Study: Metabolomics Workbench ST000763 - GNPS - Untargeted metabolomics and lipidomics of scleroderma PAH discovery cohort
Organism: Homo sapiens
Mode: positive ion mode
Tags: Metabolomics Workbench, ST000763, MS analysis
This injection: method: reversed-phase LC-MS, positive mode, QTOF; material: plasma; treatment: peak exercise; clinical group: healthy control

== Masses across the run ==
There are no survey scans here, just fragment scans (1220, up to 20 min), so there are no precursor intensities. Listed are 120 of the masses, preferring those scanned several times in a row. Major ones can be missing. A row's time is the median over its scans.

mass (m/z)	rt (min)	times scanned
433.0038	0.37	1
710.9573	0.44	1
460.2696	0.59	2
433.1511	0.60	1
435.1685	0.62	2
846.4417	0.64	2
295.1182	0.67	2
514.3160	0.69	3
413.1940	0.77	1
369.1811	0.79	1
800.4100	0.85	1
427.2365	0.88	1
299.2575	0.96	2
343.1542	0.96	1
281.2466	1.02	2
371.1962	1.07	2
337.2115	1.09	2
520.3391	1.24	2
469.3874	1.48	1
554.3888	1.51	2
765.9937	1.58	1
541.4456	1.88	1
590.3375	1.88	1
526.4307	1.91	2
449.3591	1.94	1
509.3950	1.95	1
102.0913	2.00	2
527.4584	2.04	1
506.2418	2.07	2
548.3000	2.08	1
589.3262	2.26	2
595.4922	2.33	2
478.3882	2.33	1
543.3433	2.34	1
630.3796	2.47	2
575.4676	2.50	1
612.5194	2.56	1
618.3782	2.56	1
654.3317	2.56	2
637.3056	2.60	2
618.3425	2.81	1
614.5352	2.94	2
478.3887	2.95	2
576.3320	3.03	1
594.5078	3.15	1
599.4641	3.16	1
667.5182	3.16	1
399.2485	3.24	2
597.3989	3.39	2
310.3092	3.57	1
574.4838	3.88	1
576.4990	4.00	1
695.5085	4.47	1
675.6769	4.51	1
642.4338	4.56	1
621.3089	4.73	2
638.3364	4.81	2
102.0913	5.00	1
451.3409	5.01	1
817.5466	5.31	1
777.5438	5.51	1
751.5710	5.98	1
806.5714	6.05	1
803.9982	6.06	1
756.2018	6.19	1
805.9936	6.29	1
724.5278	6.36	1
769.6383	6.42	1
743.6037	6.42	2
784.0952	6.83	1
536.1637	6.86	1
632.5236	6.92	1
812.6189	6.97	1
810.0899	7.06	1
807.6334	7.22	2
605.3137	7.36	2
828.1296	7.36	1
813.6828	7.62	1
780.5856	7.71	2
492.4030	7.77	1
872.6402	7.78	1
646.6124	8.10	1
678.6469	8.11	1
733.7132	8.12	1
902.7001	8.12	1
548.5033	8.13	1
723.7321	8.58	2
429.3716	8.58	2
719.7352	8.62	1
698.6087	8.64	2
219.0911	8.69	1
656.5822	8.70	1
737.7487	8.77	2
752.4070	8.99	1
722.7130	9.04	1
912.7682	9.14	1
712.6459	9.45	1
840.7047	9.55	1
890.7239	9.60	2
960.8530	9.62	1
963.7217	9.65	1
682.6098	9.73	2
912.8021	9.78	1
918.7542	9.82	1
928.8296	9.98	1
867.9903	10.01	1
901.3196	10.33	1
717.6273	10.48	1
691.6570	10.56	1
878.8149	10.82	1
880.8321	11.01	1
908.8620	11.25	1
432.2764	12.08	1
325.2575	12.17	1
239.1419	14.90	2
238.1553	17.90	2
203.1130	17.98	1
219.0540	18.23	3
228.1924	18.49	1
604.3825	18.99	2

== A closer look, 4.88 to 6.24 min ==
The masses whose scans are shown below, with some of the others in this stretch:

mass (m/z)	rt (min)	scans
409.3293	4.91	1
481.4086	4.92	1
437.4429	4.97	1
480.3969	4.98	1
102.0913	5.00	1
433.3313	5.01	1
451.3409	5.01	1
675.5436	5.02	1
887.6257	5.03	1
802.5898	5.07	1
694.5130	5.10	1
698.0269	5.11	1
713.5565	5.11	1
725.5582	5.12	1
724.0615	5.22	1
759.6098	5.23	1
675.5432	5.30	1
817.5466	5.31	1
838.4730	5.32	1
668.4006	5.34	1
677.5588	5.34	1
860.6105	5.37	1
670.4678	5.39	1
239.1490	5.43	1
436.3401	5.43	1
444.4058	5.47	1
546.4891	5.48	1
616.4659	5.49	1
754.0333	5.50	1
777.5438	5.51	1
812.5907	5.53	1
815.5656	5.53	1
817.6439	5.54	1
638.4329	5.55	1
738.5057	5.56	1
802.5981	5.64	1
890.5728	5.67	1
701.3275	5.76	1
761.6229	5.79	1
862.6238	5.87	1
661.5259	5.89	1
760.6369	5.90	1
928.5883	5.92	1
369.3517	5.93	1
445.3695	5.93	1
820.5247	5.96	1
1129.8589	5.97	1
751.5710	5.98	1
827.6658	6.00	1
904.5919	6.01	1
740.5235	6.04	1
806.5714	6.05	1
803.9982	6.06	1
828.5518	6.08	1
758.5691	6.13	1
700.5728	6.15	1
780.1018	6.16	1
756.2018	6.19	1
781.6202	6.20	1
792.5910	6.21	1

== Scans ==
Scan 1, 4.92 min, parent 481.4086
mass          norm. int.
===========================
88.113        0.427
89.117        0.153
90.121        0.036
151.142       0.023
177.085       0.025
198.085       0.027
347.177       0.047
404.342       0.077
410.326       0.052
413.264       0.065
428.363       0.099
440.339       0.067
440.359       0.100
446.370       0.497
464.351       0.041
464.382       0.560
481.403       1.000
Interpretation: Mass differences fit NH3 to 464.382. Small ions: 88.113 C5H14N+.

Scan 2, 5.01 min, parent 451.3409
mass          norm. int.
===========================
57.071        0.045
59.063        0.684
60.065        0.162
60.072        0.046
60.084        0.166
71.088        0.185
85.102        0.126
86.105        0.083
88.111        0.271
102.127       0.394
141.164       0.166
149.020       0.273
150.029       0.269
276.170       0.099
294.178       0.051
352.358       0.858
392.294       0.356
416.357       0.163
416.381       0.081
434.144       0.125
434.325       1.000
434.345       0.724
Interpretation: Small ions: 150.029 C6H4N3O2+, 141.164 C10H21+, 85.102 C6H13+.

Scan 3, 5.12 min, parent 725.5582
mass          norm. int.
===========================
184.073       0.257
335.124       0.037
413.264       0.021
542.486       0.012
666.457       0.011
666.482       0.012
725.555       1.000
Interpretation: Lipid SM 36:4;O2 (C41H77N2O6P, [M+H]+); chains and positions are not fixed. Estimated probability 0.93.
Peak assignments:
725.555 C41H78N2O6P+ (precursor)
184.073 C5H15NO4P+

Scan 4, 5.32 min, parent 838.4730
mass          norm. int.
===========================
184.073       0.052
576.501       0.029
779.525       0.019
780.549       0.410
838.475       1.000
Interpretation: Tentative composition C48H69KN3O7+. Another ion of the same compound would help confirm this.

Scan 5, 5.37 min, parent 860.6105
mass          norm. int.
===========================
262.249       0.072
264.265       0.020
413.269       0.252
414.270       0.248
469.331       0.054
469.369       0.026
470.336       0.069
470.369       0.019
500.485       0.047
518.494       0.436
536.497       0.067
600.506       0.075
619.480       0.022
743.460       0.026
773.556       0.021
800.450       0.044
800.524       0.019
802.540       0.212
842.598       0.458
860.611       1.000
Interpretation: Likely formula C46H85NO13 ([M+H]+, ion C46H86NO13+). Estimated probability 0.97. Class: Sphingolipids.
Peak assignments:
860.611 C46H86NO13+ (precursor)
842.598 C46H84NO12+
619.480 C34H67O9+
518.494 C34H64NO2+
500.485 C34H62NO+
470.336 C22H48NO9+
469.369 C31H49O3+
469.331 C30H45O4+
414.270 C18H40NO9+
413.269 C26H37O4+

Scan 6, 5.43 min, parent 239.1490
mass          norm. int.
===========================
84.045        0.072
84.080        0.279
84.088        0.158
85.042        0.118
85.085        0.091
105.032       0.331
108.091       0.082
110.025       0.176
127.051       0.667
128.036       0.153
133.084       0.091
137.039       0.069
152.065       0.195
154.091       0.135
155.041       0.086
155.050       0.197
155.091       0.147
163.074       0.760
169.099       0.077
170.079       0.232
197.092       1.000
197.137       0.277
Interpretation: Small ions: 84.080 C5H10N+, 84.045 C4H6NO+. Often a marker: 84.080 (lysine or pipecolate immonium); isomers are possible.

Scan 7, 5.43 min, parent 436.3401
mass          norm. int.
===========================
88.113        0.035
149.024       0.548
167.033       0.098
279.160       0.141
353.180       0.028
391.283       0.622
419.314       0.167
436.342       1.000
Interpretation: Likely formula C26H42O4 ([M+NH4]+, ion C26H46NO4+). Estimated probability 0.94. Class: Benzene and substituted derivatives.
Peak assignments:
436.342 C26H46NO4+ (precursor)
419.314 C26H43O4+
391.283 C24H39O4+
279.160 C16H23O4+
167.033 C8H7O4+
149.024 C8H5O3+

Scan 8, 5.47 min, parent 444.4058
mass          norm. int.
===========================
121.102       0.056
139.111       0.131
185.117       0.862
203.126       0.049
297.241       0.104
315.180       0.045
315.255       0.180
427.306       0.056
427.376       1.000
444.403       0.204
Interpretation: Likely formula C26H50O4 ([M+NH4]+, ion C26H54NO4+). Estimated probability 1.00. Class: Fatty Acyls.
Peak assignments:
444.403 C26H54NO4+ (precursor)
427.376 C26H51O4+
315.255 C18H35O4+
185.117 C10H17O3+
139.111 C9H15O+
121.102 C9H13+

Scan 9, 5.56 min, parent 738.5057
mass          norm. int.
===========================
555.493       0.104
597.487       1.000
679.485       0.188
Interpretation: phosphatidylethanolamine; PE 36:5; C41H72NO8P; [M+H]+.

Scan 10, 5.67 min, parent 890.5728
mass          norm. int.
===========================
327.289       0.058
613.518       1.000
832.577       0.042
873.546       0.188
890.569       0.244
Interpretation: Likely formula C46H81O13P ([M+NH4]+, ion C46H85NO13P+). Estimated probability 0.99. Class: Glycerophospholipids.
Peak assignments:
890.569 C46H85NO13P+ (precursor)
873.546 C46H82O13P+
613.518 C40H69O4+
327.289 C20H39O3+

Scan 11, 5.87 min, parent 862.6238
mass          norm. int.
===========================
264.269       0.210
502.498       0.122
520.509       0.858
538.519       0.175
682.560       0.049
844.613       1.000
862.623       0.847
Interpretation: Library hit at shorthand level: Hex2Cer 18:1;O2/16:0 | C46H87NO13 | [M+H]+. (dihexosylceramide).
Peak assignments:
862.623 C46H88NO13+ (precursor)
844.613 C46H86NO12+
682.560 C40H76NO7+
538.519 C34H68NO3+
520.509 C34H66NO2+
264.269 C18H34N+

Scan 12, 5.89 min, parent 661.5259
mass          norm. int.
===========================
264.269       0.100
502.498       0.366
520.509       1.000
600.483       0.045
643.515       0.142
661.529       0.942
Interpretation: Lipid PE-Cer 34:1;O2 (C36H73N2O6P, [M+H]+); chains and positions are not fixed. Estimated probability 0.98.
Peak assignments:
661.529 C36H74N2O6P+ (precursor)
643.515 C36H72N2O5P+
520.509 C34H66NO2+
502.498 C34H64NO+
264.269 C18H34N+

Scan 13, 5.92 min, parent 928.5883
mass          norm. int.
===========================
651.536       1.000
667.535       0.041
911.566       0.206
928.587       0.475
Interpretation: phosphatidylinositol; PI 40:6; C49H83O13P; [M+NH4]+. Only the total of carbons and double bonds is known.
Peak assignments:
928.587 C49H87NO13P+ (precursor)
911.566 C49H84O13P+

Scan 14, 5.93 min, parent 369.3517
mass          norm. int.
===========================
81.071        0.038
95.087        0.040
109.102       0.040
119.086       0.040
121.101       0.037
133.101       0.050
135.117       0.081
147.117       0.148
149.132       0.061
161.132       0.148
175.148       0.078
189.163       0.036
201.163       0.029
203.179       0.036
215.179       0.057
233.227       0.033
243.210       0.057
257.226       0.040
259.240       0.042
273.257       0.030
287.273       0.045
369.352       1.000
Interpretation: Ion formula C27H45+; adduct and structure open. Estimated probability 1.00. Class: Steroids and steroid derivatives.
Peak assignments:
369.352 C27H45+ (precursor)
287.273 C21H35+
273.257 C20H33+
257.226 C19H29+
243.210 C18H27+
233.227 C17H29+
215.179 C16H23+
203.179 C15H23+
201.163 C15H21+
189.163 C14H21+
175.148 C13H19+
161.132 C12H17+
149.132 C11H17+
147.117 C11H15+
135.117 C10H15+
133.101 C10H13+
121.101 C9H13+
119.086 C9H11+
109.102 C8H13+

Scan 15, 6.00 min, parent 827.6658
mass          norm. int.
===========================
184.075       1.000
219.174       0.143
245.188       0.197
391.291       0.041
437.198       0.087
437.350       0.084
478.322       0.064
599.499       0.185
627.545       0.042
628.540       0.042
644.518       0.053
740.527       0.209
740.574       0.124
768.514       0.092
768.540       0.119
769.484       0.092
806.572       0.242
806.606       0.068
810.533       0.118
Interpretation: Tentative composition C47H92N2O7P+.
Peak assignments:
740.574 C43H81O7P+•
627.545 C38H76O4P+
219.174 C15H23O+
184.075 C12H10NO+

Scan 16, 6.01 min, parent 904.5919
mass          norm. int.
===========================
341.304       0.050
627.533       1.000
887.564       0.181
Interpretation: Likely formula C47H83O13P ([M+NH4]+, ion C47H87NO13P+). Estimated probability 0.99. Class: Glycerophospholipids.
Peak assignments:
887.564 C47H84O13P+
627.533 C41H71O4+
341.304 C21H41O3+

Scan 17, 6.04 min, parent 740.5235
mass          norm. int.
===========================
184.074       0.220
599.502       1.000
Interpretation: Ion formula C41H75NO8P+; adduct and structure open. Estimated probability 0.96. Class: Glycerophospholipids.
Peak assignments:
599.502 C39H67O4+
184.074 C5H15NO4P+

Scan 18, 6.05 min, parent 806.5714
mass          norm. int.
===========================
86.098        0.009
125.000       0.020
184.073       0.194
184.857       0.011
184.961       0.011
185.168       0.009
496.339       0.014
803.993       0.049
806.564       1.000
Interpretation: Level 3: PC 38:6 | C46H80NO8P | [M+H]+.
Peak assignments:
806.564 C46H81NO8P+ (precursor)
496.339 C24H51NO7P+
184.073 C5H15NO4P+
125.000 C2H6O4P+

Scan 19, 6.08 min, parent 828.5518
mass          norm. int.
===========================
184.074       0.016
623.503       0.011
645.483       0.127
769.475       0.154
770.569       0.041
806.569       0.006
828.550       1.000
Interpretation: Elutes with scan 18, and together they fit one molecule, C46H80NO8P, as [M+H]+ there and [M+Na]+ here. That would make the ion C46H80NNaO8P+.
Peak assignments:
828.550 C46H80NNaO8P+ (precursor)
769.475 C43H71NaO8P+

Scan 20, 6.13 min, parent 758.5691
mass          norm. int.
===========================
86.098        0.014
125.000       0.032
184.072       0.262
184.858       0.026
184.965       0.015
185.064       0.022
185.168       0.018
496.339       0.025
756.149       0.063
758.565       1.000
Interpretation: Level 3: PC 34:2 | C42H80NO8P | [M+H]+. Only the total of carbons and double bonds is known.
Peak assignments:
758.565 C42H81NO8P+ (precursor)
496.339 C24H51NO7P+
125.000 C2H6O4P+

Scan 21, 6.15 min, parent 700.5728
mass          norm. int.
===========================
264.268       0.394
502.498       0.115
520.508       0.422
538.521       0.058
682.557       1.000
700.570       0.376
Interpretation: Fragments are those of a hexosylceramide. Mass fits HexCer 18:1;O2/16:0, C40H77NO8, as [M+H]+.
Peak assignments:
700.570 C40H78NO8+ (precursor)
538.521 C34H68NO3+
520.508 C34H66NO2+
502.498 C34H64NO+
264.268 C18H34N+

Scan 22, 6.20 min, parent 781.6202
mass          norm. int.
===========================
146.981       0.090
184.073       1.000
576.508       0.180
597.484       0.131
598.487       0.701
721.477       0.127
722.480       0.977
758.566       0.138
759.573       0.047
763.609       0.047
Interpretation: Lipid SM 40:4;O2 (C45H85N2O6P, [M+H]+); chains and positions are not fixed. Estimated probability 0.97.
Peak assignments:
763.609 C45H84N2O5P+
184.073 C5H15NO4P+

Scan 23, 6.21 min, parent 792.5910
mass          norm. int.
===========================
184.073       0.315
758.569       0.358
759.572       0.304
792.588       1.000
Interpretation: ether phosphatidylcholine; PC O-38:6; C46H82NO7P; [M+H]+.
Peak assignments:
792.588 C46H83NO7P+ (precursor)
184.073 C5H15NO4P+

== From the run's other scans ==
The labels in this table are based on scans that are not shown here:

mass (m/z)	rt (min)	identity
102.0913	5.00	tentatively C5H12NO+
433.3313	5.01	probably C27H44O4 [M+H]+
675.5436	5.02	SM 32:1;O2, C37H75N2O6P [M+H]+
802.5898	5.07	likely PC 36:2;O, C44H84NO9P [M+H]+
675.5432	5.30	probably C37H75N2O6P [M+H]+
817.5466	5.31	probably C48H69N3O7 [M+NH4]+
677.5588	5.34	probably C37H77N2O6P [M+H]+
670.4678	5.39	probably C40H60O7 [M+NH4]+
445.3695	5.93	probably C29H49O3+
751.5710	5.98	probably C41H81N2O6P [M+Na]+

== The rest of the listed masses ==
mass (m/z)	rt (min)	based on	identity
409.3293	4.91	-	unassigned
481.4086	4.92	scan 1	unassigned
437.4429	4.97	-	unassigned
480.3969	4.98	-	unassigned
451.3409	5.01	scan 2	unassigned
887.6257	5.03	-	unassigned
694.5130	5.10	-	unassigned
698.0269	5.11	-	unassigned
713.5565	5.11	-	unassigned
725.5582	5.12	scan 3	SM 36:4;O2, C41H77N2O6P [M+H]+
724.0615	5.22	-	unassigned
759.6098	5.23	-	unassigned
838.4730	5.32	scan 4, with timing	probably [M+K]+ of the molecule that gives 817.5466 (C48H69N3O7)
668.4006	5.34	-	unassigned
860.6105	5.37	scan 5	probably C46H85NO13 [M+H]+
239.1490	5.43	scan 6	unassigned
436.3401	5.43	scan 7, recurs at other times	probably C26H42O4 [M+NH4]+ (perhaps background, or a peak's tail)
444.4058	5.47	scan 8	probably C26H50O4 [M+NH4]+
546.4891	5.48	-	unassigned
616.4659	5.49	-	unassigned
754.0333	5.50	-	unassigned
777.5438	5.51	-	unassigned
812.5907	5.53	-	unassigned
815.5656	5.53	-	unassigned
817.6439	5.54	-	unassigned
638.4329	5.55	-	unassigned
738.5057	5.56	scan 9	PE 36:5, C41H72NO8P [M+H]+
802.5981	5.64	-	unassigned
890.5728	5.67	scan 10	probably C46H81O13P [M+NH4]+
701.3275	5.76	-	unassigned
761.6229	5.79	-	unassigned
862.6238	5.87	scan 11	putatively Hex2Cer 18:1;O2/16:0, C46H87NO13 [M+H]+
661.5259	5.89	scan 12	PE-Cer 34:1;O2, C36H73N2O6P [M+H]+
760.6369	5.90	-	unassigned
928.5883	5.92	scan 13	PI 40:6, C49H83O13P [M+NH4]+
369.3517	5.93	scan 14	C27H45+
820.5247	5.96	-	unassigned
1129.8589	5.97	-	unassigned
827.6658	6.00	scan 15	tentatively C47H92N2O7P+
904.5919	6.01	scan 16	probably C47H83O13P [M+NH4]+
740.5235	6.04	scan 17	C41H75NO8P+
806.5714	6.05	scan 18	PC 38:6, C46H80NO8P [M+H]+
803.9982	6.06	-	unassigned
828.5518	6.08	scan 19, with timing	probably [M+Na]+ of the molecule that gives 806.5714 (PC 38:6)
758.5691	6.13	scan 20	PC 34:2, C42H80NO8P [M+H]+
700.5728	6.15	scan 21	HexCer 18:1;O2/16:0, C40H77NO8 [M+H]+
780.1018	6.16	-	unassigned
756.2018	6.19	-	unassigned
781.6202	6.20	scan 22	SM 40:4;O2, C45H85N2O6P [M+H]+
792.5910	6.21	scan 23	PC O-38:6, C46H82NO7P [M+H]+

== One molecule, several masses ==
- At 5.31 min, 2 masses probably come from one molecule, C48H69N3O7: 817.5466 [M+NH4]+ and 838.4730 [M+K]+.
- At 6.05 min, 2 masses probably come from one molecule, PC 38:6 (C46H80NO8P): 806.5714 [M+H]+ and 828.5518 [M+Na]+.